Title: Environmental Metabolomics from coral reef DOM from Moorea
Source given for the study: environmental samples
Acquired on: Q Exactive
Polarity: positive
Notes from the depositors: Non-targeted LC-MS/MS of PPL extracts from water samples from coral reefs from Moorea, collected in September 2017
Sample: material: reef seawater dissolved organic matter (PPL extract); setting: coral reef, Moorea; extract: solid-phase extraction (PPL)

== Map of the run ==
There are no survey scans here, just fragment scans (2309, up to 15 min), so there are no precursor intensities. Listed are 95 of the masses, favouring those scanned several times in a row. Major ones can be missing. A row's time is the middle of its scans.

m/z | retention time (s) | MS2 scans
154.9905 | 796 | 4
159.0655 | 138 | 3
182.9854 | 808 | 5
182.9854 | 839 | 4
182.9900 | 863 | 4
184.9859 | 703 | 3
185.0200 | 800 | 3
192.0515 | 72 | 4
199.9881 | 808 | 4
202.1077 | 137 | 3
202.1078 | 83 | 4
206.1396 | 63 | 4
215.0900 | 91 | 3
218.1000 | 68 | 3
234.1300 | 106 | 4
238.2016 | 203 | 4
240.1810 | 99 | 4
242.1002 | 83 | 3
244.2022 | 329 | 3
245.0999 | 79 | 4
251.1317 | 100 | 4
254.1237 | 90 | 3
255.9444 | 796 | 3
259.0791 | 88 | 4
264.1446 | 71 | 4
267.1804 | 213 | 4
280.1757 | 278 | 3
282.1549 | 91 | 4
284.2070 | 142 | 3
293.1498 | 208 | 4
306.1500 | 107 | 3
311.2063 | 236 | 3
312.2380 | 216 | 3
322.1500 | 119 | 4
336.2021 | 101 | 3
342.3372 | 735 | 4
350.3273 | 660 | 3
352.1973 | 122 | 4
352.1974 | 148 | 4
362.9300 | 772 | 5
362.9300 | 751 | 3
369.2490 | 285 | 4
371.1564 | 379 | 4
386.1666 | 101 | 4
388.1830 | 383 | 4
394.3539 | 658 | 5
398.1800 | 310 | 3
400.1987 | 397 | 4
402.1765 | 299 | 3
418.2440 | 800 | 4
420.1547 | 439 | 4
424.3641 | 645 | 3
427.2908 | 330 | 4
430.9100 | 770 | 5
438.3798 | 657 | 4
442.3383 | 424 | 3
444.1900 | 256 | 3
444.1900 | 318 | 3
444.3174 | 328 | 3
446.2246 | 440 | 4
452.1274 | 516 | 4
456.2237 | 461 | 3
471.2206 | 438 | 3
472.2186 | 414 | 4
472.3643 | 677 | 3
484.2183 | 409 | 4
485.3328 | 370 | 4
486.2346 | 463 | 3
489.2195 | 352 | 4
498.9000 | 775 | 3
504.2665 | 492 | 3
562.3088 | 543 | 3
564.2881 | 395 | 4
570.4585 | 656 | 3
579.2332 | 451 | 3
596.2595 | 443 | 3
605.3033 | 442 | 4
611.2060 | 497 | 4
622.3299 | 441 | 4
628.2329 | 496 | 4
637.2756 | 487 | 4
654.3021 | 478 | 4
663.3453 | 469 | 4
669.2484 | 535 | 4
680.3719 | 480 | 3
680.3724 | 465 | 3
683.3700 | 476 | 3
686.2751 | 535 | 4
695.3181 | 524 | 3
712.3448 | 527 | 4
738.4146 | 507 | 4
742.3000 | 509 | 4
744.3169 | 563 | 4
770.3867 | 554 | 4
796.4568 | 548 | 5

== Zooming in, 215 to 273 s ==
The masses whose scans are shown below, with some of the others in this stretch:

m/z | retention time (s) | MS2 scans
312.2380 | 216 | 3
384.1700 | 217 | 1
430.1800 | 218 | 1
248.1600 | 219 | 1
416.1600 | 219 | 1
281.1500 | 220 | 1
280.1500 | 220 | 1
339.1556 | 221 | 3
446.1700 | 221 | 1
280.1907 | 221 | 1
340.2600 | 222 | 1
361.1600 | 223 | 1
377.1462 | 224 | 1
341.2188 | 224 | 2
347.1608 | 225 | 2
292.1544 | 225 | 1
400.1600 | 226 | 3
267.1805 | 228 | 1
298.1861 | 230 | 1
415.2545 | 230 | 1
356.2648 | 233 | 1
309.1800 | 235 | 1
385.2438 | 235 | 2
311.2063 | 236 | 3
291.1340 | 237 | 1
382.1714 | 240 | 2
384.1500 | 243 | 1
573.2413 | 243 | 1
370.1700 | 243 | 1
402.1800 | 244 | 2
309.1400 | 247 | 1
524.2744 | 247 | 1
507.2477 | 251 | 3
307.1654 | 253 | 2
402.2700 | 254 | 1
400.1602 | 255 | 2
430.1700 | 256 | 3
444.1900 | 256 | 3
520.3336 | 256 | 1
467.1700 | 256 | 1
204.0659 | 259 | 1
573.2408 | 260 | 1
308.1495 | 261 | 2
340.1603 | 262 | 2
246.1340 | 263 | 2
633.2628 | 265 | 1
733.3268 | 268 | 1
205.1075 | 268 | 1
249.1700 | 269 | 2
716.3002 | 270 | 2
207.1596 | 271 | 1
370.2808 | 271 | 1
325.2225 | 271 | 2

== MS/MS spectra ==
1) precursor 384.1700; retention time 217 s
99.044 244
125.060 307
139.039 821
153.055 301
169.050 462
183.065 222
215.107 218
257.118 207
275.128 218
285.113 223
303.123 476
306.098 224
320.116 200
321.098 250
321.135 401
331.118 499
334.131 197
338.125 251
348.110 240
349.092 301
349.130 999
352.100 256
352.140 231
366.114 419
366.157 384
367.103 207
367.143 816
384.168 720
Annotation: Losses from the precursor: NH3 to 367.143. Low-mass fragments fit 153.055 C8H9O3+, 139.039 C7H7O3+, 99.044 C5H7O2+. No confident formula. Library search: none.

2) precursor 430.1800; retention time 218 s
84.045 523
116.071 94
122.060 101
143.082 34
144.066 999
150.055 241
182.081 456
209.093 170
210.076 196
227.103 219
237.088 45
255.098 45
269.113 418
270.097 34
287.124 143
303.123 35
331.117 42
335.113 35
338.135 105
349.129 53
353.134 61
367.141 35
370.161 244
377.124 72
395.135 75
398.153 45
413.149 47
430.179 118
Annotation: Best ion formula, uncertain: C18H28N3O9+.
Annotated peaks:
- 84.045 C4H6NO+
- 116.071 C5H10NO2+
- 122.060 C7H8NO+
- 144.066 C6H10NO3+
- 150.055 C8H8NO2+
- 182.081 C9H12NO3+
- 209.093 C10H13N2O3+
- 210.076 C10H12NO4+
- 227.103 C10H15N2O4+
- 237.088 C11H13N2O4+ (loss of C7H15NO5)
- 255.098 C11H15N2O5+ (loss of C7H13NO4)
- 269.113 C12H17N2O5+ (loss of C6H11NO4)
- 287.124 C12H19N2O6+ (loss of C6H9NO3)
- 338.135 C15H20N3O6+ (loss of C3H8O3)
- 353.134 C16H21N2O7+ (loss of C2H7NO2)
- 370.161 C16H24N3O7+ (loss of C2H4O2)
- 430.179 C18H28N3O9+ (precursor)

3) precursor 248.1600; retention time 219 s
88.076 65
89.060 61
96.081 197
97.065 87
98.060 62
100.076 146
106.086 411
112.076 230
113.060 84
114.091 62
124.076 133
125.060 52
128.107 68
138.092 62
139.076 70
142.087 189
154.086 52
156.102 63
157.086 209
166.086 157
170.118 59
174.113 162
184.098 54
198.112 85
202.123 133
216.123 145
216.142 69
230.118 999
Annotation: Low-mass fragments fit 174.113 C8H16NO3+, 170.118 C9H16NO2+, 157.086 C8H13O3+, 156.102 C8H14NO2+, 142.087 C7H12NO2+, 128.107 C7H14NO+, 114.091 C6H12NO+, 113.060 C6H9O2+, 112.076 C6H10NO+, 106.086 C4H12NO2+, 100.076 C5H10NO+, 98.060 C5H8NO+, 97.065 C6H9O+, 96.081 C6H10N+, 89.060 C4H9O2+, 88.076 C4H10NO+. No confident formula. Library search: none.

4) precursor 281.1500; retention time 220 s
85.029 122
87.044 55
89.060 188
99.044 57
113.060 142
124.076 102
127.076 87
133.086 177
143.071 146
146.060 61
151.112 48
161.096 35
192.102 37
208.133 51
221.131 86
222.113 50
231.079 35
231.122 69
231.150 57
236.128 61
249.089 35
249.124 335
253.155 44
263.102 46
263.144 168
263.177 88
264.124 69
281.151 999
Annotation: Likely formula C14H20N2O4 ([M+H]+, ion C14H21N2O4+). This scan alone may not settle the call.
Annotated peaks:
- 85.029 C4H5O2+ (loss of C10H16N2O2)
- 87.044 C4H7O2+ (loss of C10H14N2O2)
- 99.044 C5H7O2+ (loss of C9H14N2O2)
- 113.060 C6H9O2+ (loss of C8H12N2O2)
- 124.076 C7H10NO+ (loss of C7H11NO3)
- 127.076 C7H11O2+ (loss of C7H10N2O2)
- 143.071 C7H11O3+ (loss of C7H10N2O)
- 146.060 C9H8NO+ (loss of C5H13NO3)
- 151.112 C10H15O+ (loss of C4H6N2O3)
- 161.096 C11H13O+ (loss of C3H8N2O3)
- 192.102 C11H14NO2+ (loss of C3H7NO2)
- 208.133 C12H18NO2+ (loss of C2H3NO2)
- 222.113 C12H16NO3+ (loss of C2H5NO)
- 236.128 C13H18NO3+ (loss of CH3NO)
- 249.124 C13H17N2O3+ (loss of CH4O)
- 253.155 C13H21N2O3+ (loss of CO)
- 264.124 C14H18NO4+ (loss of NH3)
- 281.151 C14H21N2O4+ (precursor)

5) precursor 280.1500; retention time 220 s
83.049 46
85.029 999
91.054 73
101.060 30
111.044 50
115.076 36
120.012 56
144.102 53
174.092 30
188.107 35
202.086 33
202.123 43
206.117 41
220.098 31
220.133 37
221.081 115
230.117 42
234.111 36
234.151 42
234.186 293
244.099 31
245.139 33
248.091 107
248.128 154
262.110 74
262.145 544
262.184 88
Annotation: Low-mass fragments fit 144.102 C7H14NO2+, 85.029 C4H5O2+. No confident formula. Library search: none.

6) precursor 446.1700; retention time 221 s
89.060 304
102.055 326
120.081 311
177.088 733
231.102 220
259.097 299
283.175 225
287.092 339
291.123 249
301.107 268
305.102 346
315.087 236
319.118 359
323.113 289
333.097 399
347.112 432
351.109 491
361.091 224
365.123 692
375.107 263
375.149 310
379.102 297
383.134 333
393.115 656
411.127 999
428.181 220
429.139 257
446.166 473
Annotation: Low-mass fragments fit 120.081 C8H10N+, 102.055 C4H8NO2+, 89.060 C4H9O2+. Often a marker: 120.081 (phenylalanine immonium), 89.060 (polyethylene glycol unit); isomers are possible. No confident formula. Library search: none.

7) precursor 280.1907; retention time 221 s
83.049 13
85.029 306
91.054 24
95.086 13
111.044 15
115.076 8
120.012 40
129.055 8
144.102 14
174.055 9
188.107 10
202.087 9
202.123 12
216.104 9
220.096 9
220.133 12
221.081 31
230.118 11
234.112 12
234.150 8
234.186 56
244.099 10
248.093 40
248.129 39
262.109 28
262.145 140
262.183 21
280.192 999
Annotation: Best ion formula, uncertain: C16H26NO3+.
Annotated peaks:
- 83.049 C5H7O+ (loss of C11H19NO2)
- 85.029 C4H5O2+ (loss of C12H21NO)
- 91.054 C7H7+ (loss of C9H19NO3)
- 95.086 C7H11+ (loss of C9H15NO3)
- 111.044 C6H7O2+ (loss of C10H19NO)
- 144.102 C7H14NO2+ (loss of C9H12O)
- 202.123 C13H16NO+
- 234.186 C15H24NO+ (loss of CH2O2)
- 280.192 C16H26NO3+ (precursor)

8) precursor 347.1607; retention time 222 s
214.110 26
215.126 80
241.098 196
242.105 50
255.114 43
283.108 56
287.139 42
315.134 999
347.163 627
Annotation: Losses from the precursor: CH4O to 315.134. No confident formula. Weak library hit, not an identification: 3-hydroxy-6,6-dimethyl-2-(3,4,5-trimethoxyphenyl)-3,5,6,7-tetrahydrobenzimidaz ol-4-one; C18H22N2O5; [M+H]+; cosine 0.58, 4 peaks.

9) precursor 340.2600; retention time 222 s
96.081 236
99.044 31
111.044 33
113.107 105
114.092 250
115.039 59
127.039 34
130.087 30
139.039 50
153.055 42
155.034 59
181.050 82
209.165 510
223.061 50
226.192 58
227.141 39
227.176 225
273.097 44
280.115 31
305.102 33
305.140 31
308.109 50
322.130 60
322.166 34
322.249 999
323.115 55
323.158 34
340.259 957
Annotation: [M+H]+ of C18H33N3O3; best candidate, uncertain: O=C1CCCCCNC(=O)CCCCCNC(=O)CCCCCN1. Likely class: Lactams.
Candidates, with the chance of each:
- O=C1CCCCCNC(=O)CCCCCNC(=O)CCCCCN1 as [M+H]+ (0.66)
- 6-[6-(6-aminohexanoylamino)hexanoylamino]hexanoic acid, NCCCCCC(=O)NCCCCCC(=O)NCCCCCC(=O)O as [M+H-H2O]+ (0.03)
- not listed (0.31)
Annotated peaks:
- 96.081 C6H10N+
- 113.107 C6H13N2+
- 114.092 C6H12NO+
- 115.039 C5H7O3+
- 139.039 C7H7O3+
- 153.055 C8H9O3+ (loss of C10H25N3)
- 209.165 C12H21N2O+ (loss of C6H13NO2)
- 226.192 C12H24N3O+ (loss of C6H10O2)
- 227.176 C12H23N2O2+ (loss of C6H11NO)
- 322.249 C18H32N3O2+ (loss of H2O)
- 340.259 C18H34N3O3+ (precursor)

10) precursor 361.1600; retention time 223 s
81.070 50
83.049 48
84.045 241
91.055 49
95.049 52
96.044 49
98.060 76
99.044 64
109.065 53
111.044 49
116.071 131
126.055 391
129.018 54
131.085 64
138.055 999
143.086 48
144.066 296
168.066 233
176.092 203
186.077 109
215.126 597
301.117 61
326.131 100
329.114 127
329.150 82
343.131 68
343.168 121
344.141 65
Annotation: Low-mass fragments fit 168.066 C8H10NO3+, 144.066 C6H10NO3+, 138.055 C7H8NO2+, 131.085 C10H11+, 126.055 C6H8NO2+, 116.071 C5H10NO2+, 109.065 C7H9O+, 99.044 C5H7O2+, 98.060 C5H8NO+, 95.049 C6H7O+, 84.045 C4H6NO+, 81.070 C6H9+. Often a marker: 84.045 (glutamate or glutamine fragment); isomers are possible. No confident formula. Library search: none.

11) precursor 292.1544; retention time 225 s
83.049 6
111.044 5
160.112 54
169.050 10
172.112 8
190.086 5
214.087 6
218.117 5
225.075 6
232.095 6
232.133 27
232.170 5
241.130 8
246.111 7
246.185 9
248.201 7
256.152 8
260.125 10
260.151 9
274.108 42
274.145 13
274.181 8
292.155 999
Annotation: Best ion formula, uncertain: C16H22NO4+. This scan alone may not settle the call.
Annotated peaks:
- 83.049 C5H7O+
- 111.044 C6H7O2+ (loss of C10H15NO2)
- 160.112 C11H14N+ (loss of C5H8O4)
- 169.050 C8H9O4+ (loss of C8H13N)
- 172.112 C12H14N+ (loss of C4H8O4)
- 190.086 C11H12NO2+ (loss of C5H10O2)
- 214.087 C13H12NO2+
- 218.117 C13H16NO2+ (loss of C3H6O2)
- 232.133 C14H18NO2+ (loss of C2H4O2)
- 241.130 C12H19NO4+•
- 274.145 C16H20NO3+ (loss of H2O)
- 292.155 C16H22NO4+ (precursor)

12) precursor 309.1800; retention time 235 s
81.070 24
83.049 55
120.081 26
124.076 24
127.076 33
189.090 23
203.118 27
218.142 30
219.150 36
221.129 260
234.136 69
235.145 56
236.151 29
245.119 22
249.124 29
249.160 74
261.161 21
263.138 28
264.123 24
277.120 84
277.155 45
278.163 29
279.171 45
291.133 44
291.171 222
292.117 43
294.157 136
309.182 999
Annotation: Losses from the precursor: H2O to 291.171, CH4O to 277.155, C2H6O to 263.138, C2H4O2 to 249.160. Ranked ion formulas (unconfirmed): C16H25N2O4+ 0.76. The first would be C16H24N2O4 as [M+H]+. Under C16H25N2O4+: assigned product ions: 291.171 C16H23N2O3+, 279.171 C15H23N2O3+, 277.155 C15H21N2O3+, 264.123 C14H18NO4+, 261.161 C15H21N2O2+, 249.160 C14H21N2O2+, 249.124 C13H17N2O3+, 235.145 C13H19N2O2+, 221.129 C12H17N2O2+, 219.150 C13H19N2O+, 203.118 C12H15N2O+, 189.090 C12H13O2+, 127.076 C7H11O2+, 124.076 C7H10NO+, 120.081 C8H10N+, 83.049 C5H7O+, 81.070 C6H9+. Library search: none.

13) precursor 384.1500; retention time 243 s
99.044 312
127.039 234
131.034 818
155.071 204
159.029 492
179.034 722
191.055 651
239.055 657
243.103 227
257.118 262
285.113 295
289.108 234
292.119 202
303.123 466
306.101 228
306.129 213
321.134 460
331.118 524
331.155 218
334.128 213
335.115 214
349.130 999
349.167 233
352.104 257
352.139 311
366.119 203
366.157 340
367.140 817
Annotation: Ion formula C14H26NO11+; adduct and structure open. This scan alone may not settle the call.

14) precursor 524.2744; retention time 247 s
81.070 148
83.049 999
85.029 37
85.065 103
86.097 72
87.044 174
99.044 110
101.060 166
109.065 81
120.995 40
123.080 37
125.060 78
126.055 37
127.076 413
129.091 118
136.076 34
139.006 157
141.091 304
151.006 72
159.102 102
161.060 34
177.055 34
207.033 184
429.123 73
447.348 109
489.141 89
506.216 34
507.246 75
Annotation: Best ion formula, uncertain: C20H46NO12S+.
Annotated peaks:
- 81.070 C6H9+
- 83.049 C5H7O+
- 85.065 C5H9O+
- 87.044 C4H7O2+
- 99.044 C5H7O2+
- 101.060 C5H9O2+
- 109.065 C7H9O+
- 125.060 C7H9O2+
- 127.076 C7H11O2+
- 129.091 C7H13O2+
- 139.006 C3H7O4S+
- 141.091 C8H13O2+
- 151.006 C4H7O4S+
- 159.102 C8H15O3+
- 207.033 C7H11O5S+
- 507.246 C20H43O12S+ (loss of NH3)

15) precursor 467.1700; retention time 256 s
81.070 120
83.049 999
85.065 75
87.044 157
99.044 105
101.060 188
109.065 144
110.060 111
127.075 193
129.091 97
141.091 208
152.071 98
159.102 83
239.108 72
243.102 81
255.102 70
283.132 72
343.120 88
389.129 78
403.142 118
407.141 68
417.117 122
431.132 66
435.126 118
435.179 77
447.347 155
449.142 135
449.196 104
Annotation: Low-mass fragments fit 159.102 C8H15O3+, 152.071 C8H10NO2+, 141.091 C8H13O2+, 129.091 C7H13O2+, 127.075 C7H11O2+, 110.060 C6H8NO+, 109.065 C7H9O+, 101.060 C5H9O2+, 99.044 C5H7O2+, 87.044 C4H7O2+, 85.065 C5H9O+, 83.049 C5H7O+, 81.070 C6H9+. No confident formula. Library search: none.

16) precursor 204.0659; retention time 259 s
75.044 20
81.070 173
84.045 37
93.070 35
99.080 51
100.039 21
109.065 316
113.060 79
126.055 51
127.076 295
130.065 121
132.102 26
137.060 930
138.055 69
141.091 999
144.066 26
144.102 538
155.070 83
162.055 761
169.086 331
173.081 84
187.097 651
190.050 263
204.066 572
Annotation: Likely formula C11H9NO3 ([M+H]+, ion C11H10NO3+).

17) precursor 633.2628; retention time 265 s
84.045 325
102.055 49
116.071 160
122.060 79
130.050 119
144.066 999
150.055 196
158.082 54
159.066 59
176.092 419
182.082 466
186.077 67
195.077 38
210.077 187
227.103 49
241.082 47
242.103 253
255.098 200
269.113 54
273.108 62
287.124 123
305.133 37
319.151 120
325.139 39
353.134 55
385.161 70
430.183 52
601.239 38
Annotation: Low-mass fragments fit 159.066 C7H11O4+, 158.082 C7H12NO3+, 144.066 C6H10NO3+, 130.050 C5H8NO3+, 122.060 C7H8NO+, 116.071 C5H10NO2+, 84.045 C4H6NO+. Often a marker: 84.045 (glutamate or glutamine fragment); isomers are possible. Ranked ion formulas (unconfirmed): C26H41N4O14+ 0.26. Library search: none.

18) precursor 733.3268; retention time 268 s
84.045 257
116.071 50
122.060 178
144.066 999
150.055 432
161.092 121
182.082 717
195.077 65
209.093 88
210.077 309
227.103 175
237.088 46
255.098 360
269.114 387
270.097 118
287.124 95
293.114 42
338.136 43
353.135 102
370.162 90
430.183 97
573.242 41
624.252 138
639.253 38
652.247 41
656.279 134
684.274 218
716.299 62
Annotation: Likely formula C30H45N5O15 ([M+NH4]+, ion C30H49N6O15+).
Annotated peaks:
- 84.045 C4H6NO+
- 116.071 C5H10NO2+
- 122.060 C7H8NO+
- 144.066 C6H10NO3+
- 150.055 C8H8NO2+
- 161.092 C6H13N2O3+
- 182.082 C9H12NO3+
- 195.077 C9H11N2O3+
- 209.093 C10H13N2O3+
- 210.077 C10H12NO4+
- 255.098 C11H15N2O5+
- 269.114 C12H17N2O5+
- 270.097 C12H16NO6+
- 338.136 C15H20N3O6+
- 370.162 C16H24N3O7+
- 430.183 C18H28N3O9+
- 573.242 C24H37N4O12+ (loss of C6H12N2O3)
- 624.252 C27H38N5O12+
- 652.247 C28H38N5O13+
- 656.279 C28H42N5O13+ (loss of C2H7NO2)
- 684.274 C29H42N5O14+
- 716.299 C30H46N5O15+ (loss of NH3)

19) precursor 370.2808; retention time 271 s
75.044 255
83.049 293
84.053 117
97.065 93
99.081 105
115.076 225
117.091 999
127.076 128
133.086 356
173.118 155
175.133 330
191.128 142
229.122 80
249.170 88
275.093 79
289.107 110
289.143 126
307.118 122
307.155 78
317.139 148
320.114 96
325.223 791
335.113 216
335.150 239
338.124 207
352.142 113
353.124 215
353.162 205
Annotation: Likely formula C17H36O7 ([M+NH4]+, ion C17H40NO7+).
Annotated peaks:
- 75.044 C3H7O2+
- 83.049 C5H7O+
- 97.065 C6H9O+
- 99.081 C6H11O+
- 115.076 C6H11O2+
- 117.091 C6H13O2+
- 127.076 C7H11O2+
- 133.086 C6H13O3+
- 173.118 C9H17O3+
- 175.133 C9H19O3+
- 191.128 C9H19O4+
- 325.223 C15H33O7+ (loss of C2H7N)

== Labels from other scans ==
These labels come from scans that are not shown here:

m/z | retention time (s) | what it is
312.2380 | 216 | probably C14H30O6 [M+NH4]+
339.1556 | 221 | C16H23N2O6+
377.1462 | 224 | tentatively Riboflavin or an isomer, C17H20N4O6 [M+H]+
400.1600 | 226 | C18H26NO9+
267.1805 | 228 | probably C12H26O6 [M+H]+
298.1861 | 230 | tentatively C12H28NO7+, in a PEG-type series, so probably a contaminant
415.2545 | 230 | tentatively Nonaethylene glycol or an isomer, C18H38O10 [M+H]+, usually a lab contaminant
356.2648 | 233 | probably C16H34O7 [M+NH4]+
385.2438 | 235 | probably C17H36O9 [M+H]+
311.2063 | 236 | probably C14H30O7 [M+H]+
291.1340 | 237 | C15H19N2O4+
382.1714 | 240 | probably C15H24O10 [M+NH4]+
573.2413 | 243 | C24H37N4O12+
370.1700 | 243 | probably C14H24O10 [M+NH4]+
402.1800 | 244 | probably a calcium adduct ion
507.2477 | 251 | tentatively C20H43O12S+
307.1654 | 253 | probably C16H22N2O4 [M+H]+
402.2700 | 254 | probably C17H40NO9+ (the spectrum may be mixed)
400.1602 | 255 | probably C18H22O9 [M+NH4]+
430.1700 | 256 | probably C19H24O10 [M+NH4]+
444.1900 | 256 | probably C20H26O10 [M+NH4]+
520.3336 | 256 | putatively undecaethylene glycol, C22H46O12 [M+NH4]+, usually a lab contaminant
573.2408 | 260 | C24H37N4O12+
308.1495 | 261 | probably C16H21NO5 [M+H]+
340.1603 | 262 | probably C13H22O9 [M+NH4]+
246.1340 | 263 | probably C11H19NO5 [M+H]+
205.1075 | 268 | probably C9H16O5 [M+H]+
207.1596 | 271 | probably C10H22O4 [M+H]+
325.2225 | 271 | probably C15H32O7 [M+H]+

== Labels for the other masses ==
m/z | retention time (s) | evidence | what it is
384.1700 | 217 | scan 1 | no label
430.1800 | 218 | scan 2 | tentatively C18H28N3O9+
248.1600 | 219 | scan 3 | no label
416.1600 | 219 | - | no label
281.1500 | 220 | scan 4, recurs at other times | probably C14H20N2O4 [M+H]+ (perhaps background, or a peak's tail)
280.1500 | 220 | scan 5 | no label
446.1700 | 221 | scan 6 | no label
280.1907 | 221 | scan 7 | tentatively C16H26NO3+
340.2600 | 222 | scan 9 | tentatively O=C1CCCCCNC(=O)CCCCCNC(=O)CCCCCN1, C18H33N3O3 [M+H]+, usually a lab contaminant
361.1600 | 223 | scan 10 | no label
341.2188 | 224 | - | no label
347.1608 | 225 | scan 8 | no label
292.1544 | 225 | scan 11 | tentatively C16H22NO4+
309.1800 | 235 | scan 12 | no label
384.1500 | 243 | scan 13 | probably C14H26NO11+
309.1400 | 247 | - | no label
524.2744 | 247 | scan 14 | tentatively C20H46NO12S+
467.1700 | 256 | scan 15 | no label
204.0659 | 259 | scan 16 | probably C11H9NO3 [M+H]+
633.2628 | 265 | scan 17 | no label
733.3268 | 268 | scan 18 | probably C30H45N5O15 [M+NH4]+
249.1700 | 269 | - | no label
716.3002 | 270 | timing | probably [M+H]+ of the molecule that gives 733.3268 (C30H45N5O15)
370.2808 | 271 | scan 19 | probably C17H36O7 [M+NH4]+

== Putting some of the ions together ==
- At 268 s, 2 masses probably come from one molecule, C30H45N5O15: 733.3268 [M+NH4]+ and 716.3002 [M+H]+.